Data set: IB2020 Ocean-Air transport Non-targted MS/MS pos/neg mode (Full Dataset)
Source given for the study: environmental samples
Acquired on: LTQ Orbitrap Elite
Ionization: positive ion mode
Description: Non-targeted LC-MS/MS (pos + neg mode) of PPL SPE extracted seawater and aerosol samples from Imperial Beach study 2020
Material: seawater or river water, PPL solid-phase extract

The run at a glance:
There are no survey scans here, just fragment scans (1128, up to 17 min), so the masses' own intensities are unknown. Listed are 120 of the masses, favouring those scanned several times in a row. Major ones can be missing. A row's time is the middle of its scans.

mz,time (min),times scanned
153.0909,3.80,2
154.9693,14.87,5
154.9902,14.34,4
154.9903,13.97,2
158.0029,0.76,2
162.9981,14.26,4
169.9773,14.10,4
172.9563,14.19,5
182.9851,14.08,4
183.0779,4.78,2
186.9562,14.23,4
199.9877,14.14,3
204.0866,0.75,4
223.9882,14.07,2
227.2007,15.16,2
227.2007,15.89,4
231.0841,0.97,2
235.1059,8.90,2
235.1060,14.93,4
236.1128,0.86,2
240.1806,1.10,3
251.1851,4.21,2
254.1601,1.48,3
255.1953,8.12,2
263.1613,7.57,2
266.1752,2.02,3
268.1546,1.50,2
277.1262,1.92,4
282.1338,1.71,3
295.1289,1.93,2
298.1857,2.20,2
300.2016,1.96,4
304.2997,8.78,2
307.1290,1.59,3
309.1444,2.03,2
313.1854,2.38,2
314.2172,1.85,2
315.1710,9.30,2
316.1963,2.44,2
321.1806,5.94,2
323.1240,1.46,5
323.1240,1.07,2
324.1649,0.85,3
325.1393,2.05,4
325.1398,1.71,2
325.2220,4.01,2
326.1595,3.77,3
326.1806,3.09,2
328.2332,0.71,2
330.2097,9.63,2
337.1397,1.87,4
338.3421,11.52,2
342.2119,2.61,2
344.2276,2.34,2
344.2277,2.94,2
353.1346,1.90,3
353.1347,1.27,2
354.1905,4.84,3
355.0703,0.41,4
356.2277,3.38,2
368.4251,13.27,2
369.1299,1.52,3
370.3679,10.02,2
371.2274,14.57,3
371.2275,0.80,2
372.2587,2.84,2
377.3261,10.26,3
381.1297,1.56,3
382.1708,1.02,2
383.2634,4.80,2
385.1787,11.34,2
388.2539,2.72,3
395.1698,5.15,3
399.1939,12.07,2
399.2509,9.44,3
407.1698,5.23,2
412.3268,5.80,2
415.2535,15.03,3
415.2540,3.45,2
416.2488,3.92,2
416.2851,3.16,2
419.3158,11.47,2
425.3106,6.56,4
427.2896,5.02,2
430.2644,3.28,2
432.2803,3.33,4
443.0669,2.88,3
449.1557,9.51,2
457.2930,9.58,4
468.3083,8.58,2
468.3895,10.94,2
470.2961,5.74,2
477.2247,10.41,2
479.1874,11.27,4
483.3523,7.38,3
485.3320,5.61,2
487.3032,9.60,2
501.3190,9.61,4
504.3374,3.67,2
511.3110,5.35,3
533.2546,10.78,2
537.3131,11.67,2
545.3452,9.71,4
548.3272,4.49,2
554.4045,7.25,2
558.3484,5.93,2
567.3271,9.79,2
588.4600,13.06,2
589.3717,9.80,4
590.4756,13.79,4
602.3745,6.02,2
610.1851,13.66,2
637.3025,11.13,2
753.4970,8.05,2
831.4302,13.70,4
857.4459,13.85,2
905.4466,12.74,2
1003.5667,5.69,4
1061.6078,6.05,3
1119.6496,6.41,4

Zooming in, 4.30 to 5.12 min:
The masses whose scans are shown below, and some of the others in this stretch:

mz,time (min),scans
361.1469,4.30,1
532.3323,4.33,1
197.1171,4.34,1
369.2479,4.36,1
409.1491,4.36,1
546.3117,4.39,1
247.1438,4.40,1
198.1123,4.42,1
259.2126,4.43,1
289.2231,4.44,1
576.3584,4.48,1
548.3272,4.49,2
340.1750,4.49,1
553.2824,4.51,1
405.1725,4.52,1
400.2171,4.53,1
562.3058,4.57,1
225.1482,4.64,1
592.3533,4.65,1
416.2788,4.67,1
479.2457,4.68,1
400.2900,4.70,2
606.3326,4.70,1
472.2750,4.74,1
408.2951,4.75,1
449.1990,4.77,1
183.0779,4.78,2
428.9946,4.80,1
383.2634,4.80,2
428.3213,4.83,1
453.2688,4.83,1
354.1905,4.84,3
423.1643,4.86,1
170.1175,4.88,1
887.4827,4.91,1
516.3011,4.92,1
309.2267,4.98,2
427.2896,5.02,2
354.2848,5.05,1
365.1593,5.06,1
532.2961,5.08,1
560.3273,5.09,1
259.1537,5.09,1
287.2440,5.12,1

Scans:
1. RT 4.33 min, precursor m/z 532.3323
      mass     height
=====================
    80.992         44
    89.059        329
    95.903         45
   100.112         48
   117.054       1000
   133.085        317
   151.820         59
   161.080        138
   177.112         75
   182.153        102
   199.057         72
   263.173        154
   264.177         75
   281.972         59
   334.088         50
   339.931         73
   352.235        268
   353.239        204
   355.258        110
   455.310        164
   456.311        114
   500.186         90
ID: Fragments: 182.153 C11H20NO+, 177.112 C8H17O4+, 161.080 C7H13O4+, 133.085 C6H13O3+, 117.054 C5H9O3+, 89.059 C4H9O2+. Best ion formula, uncertain: C23H50NO12+. Likely class: Carboxylic acids and derivatives.

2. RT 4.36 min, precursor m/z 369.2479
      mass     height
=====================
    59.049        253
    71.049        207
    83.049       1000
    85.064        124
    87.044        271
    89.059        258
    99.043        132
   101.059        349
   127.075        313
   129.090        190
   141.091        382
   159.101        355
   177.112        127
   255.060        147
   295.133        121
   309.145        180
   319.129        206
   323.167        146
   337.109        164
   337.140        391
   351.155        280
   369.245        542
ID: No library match. Formula: undetermined. Small ions: 159.101 C8H15O3+, 141.091 C8H13O2+, 127.075 C7H11O2+, 101.059 C5H9O2+, 83.049 C5H7O+.

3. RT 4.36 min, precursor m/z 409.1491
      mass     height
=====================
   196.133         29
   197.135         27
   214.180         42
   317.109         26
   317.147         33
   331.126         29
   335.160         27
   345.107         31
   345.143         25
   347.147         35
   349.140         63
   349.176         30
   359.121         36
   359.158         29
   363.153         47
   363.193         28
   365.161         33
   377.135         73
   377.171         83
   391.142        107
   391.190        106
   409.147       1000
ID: Best ion formula, uncertain: C20H25O9+.

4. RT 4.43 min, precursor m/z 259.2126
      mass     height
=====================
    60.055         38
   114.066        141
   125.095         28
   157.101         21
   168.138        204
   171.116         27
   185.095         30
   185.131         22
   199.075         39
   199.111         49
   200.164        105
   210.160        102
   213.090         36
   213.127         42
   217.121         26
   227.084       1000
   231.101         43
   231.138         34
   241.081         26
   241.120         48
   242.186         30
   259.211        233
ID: The ion is C12H27N4O2+. This scan alone may not settle the call.

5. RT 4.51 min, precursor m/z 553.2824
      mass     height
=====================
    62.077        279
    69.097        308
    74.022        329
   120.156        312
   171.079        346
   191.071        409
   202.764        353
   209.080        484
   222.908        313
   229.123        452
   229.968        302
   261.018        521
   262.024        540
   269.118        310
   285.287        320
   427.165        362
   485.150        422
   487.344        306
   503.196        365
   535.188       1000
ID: The ion is C23H46NaO13+. Another ion of the same compound would help confirm this.

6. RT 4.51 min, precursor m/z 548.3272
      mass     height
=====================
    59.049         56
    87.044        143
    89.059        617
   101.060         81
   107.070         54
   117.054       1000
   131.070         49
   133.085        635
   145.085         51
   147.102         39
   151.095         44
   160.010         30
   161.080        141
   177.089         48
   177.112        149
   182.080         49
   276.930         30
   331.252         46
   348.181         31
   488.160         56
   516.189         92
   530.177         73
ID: Assigned product ions: 133.085 C6H13O3+, 117.054 C5H9O3+. [M+NH4]+ of C23H46O13, probably COC(=O)COCCOCCOCCOCCOCCOCCOCCOCCOCCOCCO. Likely class: Carboxylic acids and derivatives.
Candidates for C23H46O13 [M+NH4]+, with the chance of each:
  COC(=O)COCCOCCOCCOCCOCCOCCOCCOCCOCCOCCO 0.70
  O=C(O)CCOCCOCCOCCOCCOCCOCCOCCOCCOCCOCCO 0.04
  none of these 0.26

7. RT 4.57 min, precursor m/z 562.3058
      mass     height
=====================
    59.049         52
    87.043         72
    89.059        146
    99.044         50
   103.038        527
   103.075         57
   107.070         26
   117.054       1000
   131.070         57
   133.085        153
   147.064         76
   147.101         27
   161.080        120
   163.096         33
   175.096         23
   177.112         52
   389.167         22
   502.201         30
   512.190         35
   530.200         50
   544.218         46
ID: Assigned product ions: 133.085 C6H13O3+, 117.054 C5H9O3+, 103.038 C4H7O3+, 89.059 C4H9O2+. Tentatively COC(=O)COCCOCCOCCOCCOCCOCCOCCOCCOCCOCC(=O)O (C23H44O14, [M+NH4]+). Likely class: Carboxylic acids and derivatives.
Candidates for C23H44O14 [M+NH4]+, with the chance of each:
  COC(=O)COCCOCCOCCOCCOCCOCCOCCOCCOCCOCC(=O)O 0.61
  none of these 0.39

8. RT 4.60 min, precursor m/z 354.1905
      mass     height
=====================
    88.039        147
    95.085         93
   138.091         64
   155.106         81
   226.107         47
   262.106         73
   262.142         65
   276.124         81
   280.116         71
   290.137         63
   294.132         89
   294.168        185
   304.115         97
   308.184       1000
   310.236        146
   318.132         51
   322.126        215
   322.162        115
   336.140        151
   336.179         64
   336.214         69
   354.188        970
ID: Fragments: 308.184 C17H26NO4+, 88.039 C3H6NO2+. Best ion formula, uncertain: C18H28NO6+.

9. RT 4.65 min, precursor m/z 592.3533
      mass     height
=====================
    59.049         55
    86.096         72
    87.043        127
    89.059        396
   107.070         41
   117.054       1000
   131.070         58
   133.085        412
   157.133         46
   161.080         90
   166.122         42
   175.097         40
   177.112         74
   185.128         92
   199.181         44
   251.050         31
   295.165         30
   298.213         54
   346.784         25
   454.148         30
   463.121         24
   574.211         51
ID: Assigned product ions: 133.085 C6H13O3+, 117.054 C5H9O3+, 89.059 C4H9O2+, 87.043 C4H7O2+. [M+NH4]+ of C25H50O14, probably COC(=O)COCCOCCOCCOCCOCCOCCOCCOCCOCCOCCOCCO. Likely class: Carboxylic acids and derivatives.
Candidates for C25H50O14 [M+NH4]+, with the chance of each:
  COC(=O)COCCOCCOCCOCCOCCOCCOCCOCCOCCOCCOCCO 0.71
  none of these 0.29

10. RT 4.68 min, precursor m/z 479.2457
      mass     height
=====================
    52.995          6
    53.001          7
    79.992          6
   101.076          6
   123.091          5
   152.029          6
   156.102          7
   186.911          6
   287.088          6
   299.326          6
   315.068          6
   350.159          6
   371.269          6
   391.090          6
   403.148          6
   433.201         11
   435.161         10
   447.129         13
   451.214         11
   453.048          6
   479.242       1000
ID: Best ion formula, uncertain: C20H40NaO11+. Another ion of the same compound would help confirm this.

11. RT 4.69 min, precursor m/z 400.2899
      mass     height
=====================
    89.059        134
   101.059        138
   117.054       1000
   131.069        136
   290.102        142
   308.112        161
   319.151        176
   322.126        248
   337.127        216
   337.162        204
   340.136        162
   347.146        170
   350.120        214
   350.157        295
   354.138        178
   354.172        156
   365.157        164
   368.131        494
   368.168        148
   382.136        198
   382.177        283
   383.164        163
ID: Best ion formula, uncertain: C18H42NO8+. The call may need more than this one scan.

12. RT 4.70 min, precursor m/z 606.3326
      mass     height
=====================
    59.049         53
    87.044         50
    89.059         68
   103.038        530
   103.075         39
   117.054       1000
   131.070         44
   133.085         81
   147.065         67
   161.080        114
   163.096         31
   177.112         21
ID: [M+NH4]+ of C25H48O15, probably COC(=O)COCCOCCOCCOCCOCCOCCOCCOCCOCCOCCOCC(=O)O. Likely class: Carboxylic acids and derivatives.
Candidates for C25H48O15 [M+NH4]+, with the chance of each:
  COC(=O)COCCOCCOCCOCCOCCOCCOCCOCCOCCOCCOCC(=O)O 0.71
  none of these 0.29

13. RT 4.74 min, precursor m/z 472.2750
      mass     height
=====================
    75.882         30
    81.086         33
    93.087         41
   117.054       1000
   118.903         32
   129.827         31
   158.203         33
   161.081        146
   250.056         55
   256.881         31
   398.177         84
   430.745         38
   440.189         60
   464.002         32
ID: Ion C20H42NO11+, likely [M+NH4]+ of C20H38O11; structure open. This scan alone may not settle the call.
Candidates for C20H38O11 [M+NH4]+, with the chance of each:
  CCOC(=O)CCOCCOCCOCCOCCOCCOCCOCC(=O)OC 0.11
  COC(=O)COCCOCCOCCOCCOCCOCCOCCOCC(C)=O (in silico) 0.04
  COC(=O)CCCOCCOCCOCCOCCOCCOCCOCC(=O)OC (in silico) 0.03
  none of these 0.82

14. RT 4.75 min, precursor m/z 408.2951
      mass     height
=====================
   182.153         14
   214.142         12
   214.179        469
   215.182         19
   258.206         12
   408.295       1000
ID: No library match. Ranked ion formulas (unconfirmed): C20H42NO7+, score 0.72.

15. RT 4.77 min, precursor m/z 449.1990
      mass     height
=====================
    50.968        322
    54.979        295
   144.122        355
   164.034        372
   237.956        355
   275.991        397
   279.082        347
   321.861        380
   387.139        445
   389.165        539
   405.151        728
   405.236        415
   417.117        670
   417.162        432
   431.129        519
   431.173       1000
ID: Best ion formula, uncertain: C18H34NaO11+. Another ion of the same compound would help confirm this.

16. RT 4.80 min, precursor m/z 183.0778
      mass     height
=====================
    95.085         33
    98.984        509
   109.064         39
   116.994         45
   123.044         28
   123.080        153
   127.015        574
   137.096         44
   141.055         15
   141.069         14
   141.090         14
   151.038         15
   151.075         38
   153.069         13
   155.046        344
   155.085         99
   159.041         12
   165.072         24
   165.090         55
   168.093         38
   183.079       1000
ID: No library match. Ranked ion formulas (unconfirmed): C6H16O4P+, score 0.33. Neutral losses: C2H4 to 155.046, C4H8 to 127.015. Small ions: 155.085 C12H11+, 109.064 C7H9O+, 95.085 C7H11+.

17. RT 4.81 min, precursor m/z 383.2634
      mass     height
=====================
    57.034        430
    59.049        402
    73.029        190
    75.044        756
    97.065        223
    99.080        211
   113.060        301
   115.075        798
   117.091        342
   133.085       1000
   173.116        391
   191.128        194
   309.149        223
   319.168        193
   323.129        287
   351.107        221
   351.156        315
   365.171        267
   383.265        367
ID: Assigned ions: 133.085 C6H13O3+, 115.075 C6H11O2+, 75.044 C3H7O2+, 57.034 C3H5O+. Tentatively CC(O)COC(C)COCC(COCC(C)OC(C)CO)OCC(C)O or a related isomer (C18H38O8, [M+H]+). Likely class: Organooxygen compounds.

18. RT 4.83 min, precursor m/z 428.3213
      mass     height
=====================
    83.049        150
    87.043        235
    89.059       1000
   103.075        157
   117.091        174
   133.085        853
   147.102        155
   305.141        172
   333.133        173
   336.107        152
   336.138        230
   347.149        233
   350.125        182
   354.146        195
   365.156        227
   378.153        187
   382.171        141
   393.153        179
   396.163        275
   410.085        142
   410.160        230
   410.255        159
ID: Best ion formula, uncertain: C20H46NO8+. The call may need more than this one scan.

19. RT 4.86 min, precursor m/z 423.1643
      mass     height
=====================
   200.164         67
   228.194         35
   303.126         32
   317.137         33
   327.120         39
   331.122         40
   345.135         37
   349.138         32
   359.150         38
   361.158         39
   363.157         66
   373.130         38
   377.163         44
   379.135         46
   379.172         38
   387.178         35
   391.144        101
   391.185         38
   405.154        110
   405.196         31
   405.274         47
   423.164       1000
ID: Fragment formulas: 405.154 C21H25O8+, 317.137 C18H21O5+. Best ion formula, uncertain: C21H27O9+.

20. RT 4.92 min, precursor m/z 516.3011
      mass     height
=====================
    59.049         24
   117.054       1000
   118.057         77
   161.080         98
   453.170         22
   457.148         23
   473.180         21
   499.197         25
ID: Fragment formulas: 161.080 C7H13O4+, 117.054 C5H9O3+. Ion C22H46NO12+, likely [M+NH4]+ of C22H42O12; structure open. Likely class: Carboxylic acids and derivatives.
Candidates for C22H42O12 [M+NH4]+, with the chance of each:
  CCOC(=O)CCOCCOCCOCCOCCOCCOCCOCCOCC(=O)OC 0.46
  none of these 0.54

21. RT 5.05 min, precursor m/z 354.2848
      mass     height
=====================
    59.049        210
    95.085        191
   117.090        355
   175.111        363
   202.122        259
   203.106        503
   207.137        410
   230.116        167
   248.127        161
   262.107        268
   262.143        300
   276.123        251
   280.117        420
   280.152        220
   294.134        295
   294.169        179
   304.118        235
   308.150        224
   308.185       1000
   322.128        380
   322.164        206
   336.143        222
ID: The ion is C17H40NO6+. This scan alone may not settle the call. Some main peaks are unassigned, so the spectrum may be mixed.

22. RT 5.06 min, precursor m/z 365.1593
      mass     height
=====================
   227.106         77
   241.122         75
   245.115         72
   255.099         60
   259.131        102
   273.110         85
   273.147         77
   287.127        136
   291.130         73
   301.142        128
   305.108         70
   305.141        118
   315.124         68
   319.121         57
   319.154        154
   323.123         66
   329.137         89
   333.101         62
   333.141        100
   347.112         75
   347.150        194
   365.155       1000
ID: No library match. Formula: undetermined. Neutral losses: 2 H2O to 329.137, CH2O2 + H2O to 301.142.

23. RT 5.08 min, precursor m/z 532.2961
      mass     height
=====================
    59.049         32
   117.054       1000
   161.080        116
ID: Peaks explained: 161.080 C7H13O4+, 117.054 C5H9O3+. [M+NH4]+ of C22H42O13, probably COC(=O)COCCOCCOCCOCCOCCOCCOCCOCCOCC(=O)OC. Likely class: Carboxylic acids and derivatives.
Candidates for C22H42O13 [M+NH4]+, with the chance of each:
  COC(=O)COCCOCCOCCOCCOCCOCCOCCOCCOCC(=O)OC 0.74
  O=C(O)CCOCCOCCOCCOCCOCCOCCOCCOCCOCCC(=O)O 0.03
  none of these 0.23

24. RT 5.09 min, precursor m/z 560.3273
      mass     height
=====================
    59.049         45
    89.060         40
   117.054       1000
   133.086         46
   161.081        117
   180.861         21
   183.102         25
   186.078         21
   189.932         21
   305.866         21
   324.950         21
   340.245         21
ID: Ion C24H50NO13+, likely [M+NH4]+ of C24H46O13; structure open. This scan alone may not settle the call.
Candidates for C24H46O13 [M+NH4]+, with the chance of each:
  CCOC(=O)CCOCCOCCOCCOCCOCCOCCOCCOCCOCC(=O)OC 0.09
  COC(=O)CCCOCCOCCOCCOCCOCCOCCOCCOCCOCC(=O)OC (in silico) 0.04
  COC(=O)COCCOCCOCCOCCOCCOCCOCCOCCOCCOCC(C)=O (in silico) 0.03
  none of these 0.84

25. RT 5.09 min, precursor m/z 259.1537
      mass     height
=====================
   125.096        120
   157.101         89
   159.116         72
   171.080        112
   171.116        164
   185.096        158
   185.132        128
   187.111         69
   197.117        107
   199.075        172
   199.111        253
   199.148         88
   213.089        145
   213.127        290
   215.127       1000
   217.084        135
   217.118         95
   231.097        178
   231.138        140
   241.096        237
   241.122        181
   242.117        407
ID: Best ion formula, uncertain: C13H23O5+. This scan alone may not settle the call.

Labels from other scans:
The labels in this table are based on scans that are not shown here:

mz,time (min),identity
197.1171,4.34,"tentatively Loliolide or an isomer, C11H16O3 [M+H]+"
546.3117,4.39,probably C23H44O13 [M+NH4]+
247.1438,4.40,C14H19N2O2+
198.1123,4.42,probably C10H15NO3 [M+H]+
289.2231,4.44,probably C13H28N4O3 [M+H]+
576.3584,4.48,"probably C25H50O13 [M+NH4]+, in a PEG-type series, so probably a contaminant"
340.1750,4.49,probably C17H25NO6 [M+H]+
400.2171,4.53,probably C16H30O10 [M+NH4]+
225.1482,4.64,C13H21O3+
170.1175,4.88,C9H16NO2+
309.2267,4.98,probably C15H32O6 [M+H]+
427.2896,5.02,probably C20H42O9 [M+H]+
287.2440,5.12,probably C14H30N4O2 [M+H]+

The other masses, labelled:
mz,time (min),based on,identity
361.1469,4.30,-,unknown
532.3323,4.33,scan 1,"tentatively C23H50NO12+, in a PEG-type series, so probably a contaminant"
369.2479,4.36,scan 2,unknown
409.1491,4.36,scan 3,tentatively C20H25O9+
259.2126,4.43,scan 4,probably C12H27N4O2+
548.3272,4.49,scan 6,"likely COC(=O)COCCOCCOCCOCCOCCOCCOCCOCCOCCOCCO, C23H46O13 [M+NH4]+, usually a lab contaminant"
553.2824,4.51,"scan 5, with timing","probably [M+Na]+ of the molecule that gives 548.3272 (likely COC(=O)COCCOCCOCCOCCOCCOCCOCCOCCOCCOCCO), usually a lab contaminant"
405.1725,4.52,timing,probably [M+Na]+ of the molecule that gives 400.2171 (C16H30O10)
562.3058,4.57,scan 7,"tentatively COC(=O)COCCOCCOCCOCCOCCOCCOCCOCCOCCOCC(=O)O, C23H44O14 [M+NH4]+, usually a lab contaminant"
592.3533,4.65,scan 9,"likely COC(=O)COCCOCCOCCOCCOCCOCCOCCOCCOCCOCCOCCO, C25H50O14 [M+NH4]+, usually a lab contaminant"
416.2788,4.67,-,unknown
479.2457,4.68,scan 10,tentatively C20H40NaO11+
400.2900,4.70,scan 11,tentatively C18H42NO8+
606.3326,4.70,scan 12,"likely COC(=O)COCCOCCOCCOCCOCCOCCOCCOCCOCCOCCOCC(=O)O, C25H48O15 [M+NH4]+, usually a lab contaminant"
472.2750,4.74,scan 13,probably C20H38O11 [M+NH4]+
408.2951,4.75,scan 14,unknown
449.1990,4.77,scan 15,tentatively C18H34NaO11+
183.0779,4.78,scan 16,unknown
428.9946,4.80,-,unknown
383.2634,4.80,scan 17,"tentatively CC(O)COC(C)COCC(COCC(C)OC(C)CO)OCC(C)O or an isomer, C18H38O8 [M+H]+, usually a lab contaminant"
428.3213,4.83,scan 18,tentatively C20H46NO8+
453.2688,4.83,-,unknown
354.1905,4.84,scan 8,tentatively C18H28NO6+
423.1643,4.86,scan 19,tentatively C21H27O9+
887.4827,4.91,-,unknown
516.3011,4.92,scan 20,probably C22H42O12 [M+NH4]+
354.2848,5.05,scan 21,probably C17H40NO6+ (the spectrum may be mixed)
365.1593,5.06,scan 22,unknown
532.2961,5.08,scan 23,"likely COC(=O)COCCOCCOCCOCCOCCOCCOCCOCCOCC(=O)OC, C22H42O13 [M+NH4]+, usually a lab contaminant"
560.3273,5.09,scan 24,probably C24H46O13 [M+NH4]+
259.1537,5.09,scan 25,tentatively C13H23O5+

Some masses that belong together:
- At 4.49 min, 2 masses probably come from one molecule, likely COC(=O)COCCOCCOCCOCCOCCOCCOCCOCCOCCOCCO (C23H46O13), usually a lab contaminant: 548.3272 [M+NH4]+ and 553.2824 [M+Na]+.
- At 4.53 min, 2 masses probably come from one molecule, C16H30O10: 400.2171 [M+NH4]+ and 405.1725 [M+Na]+.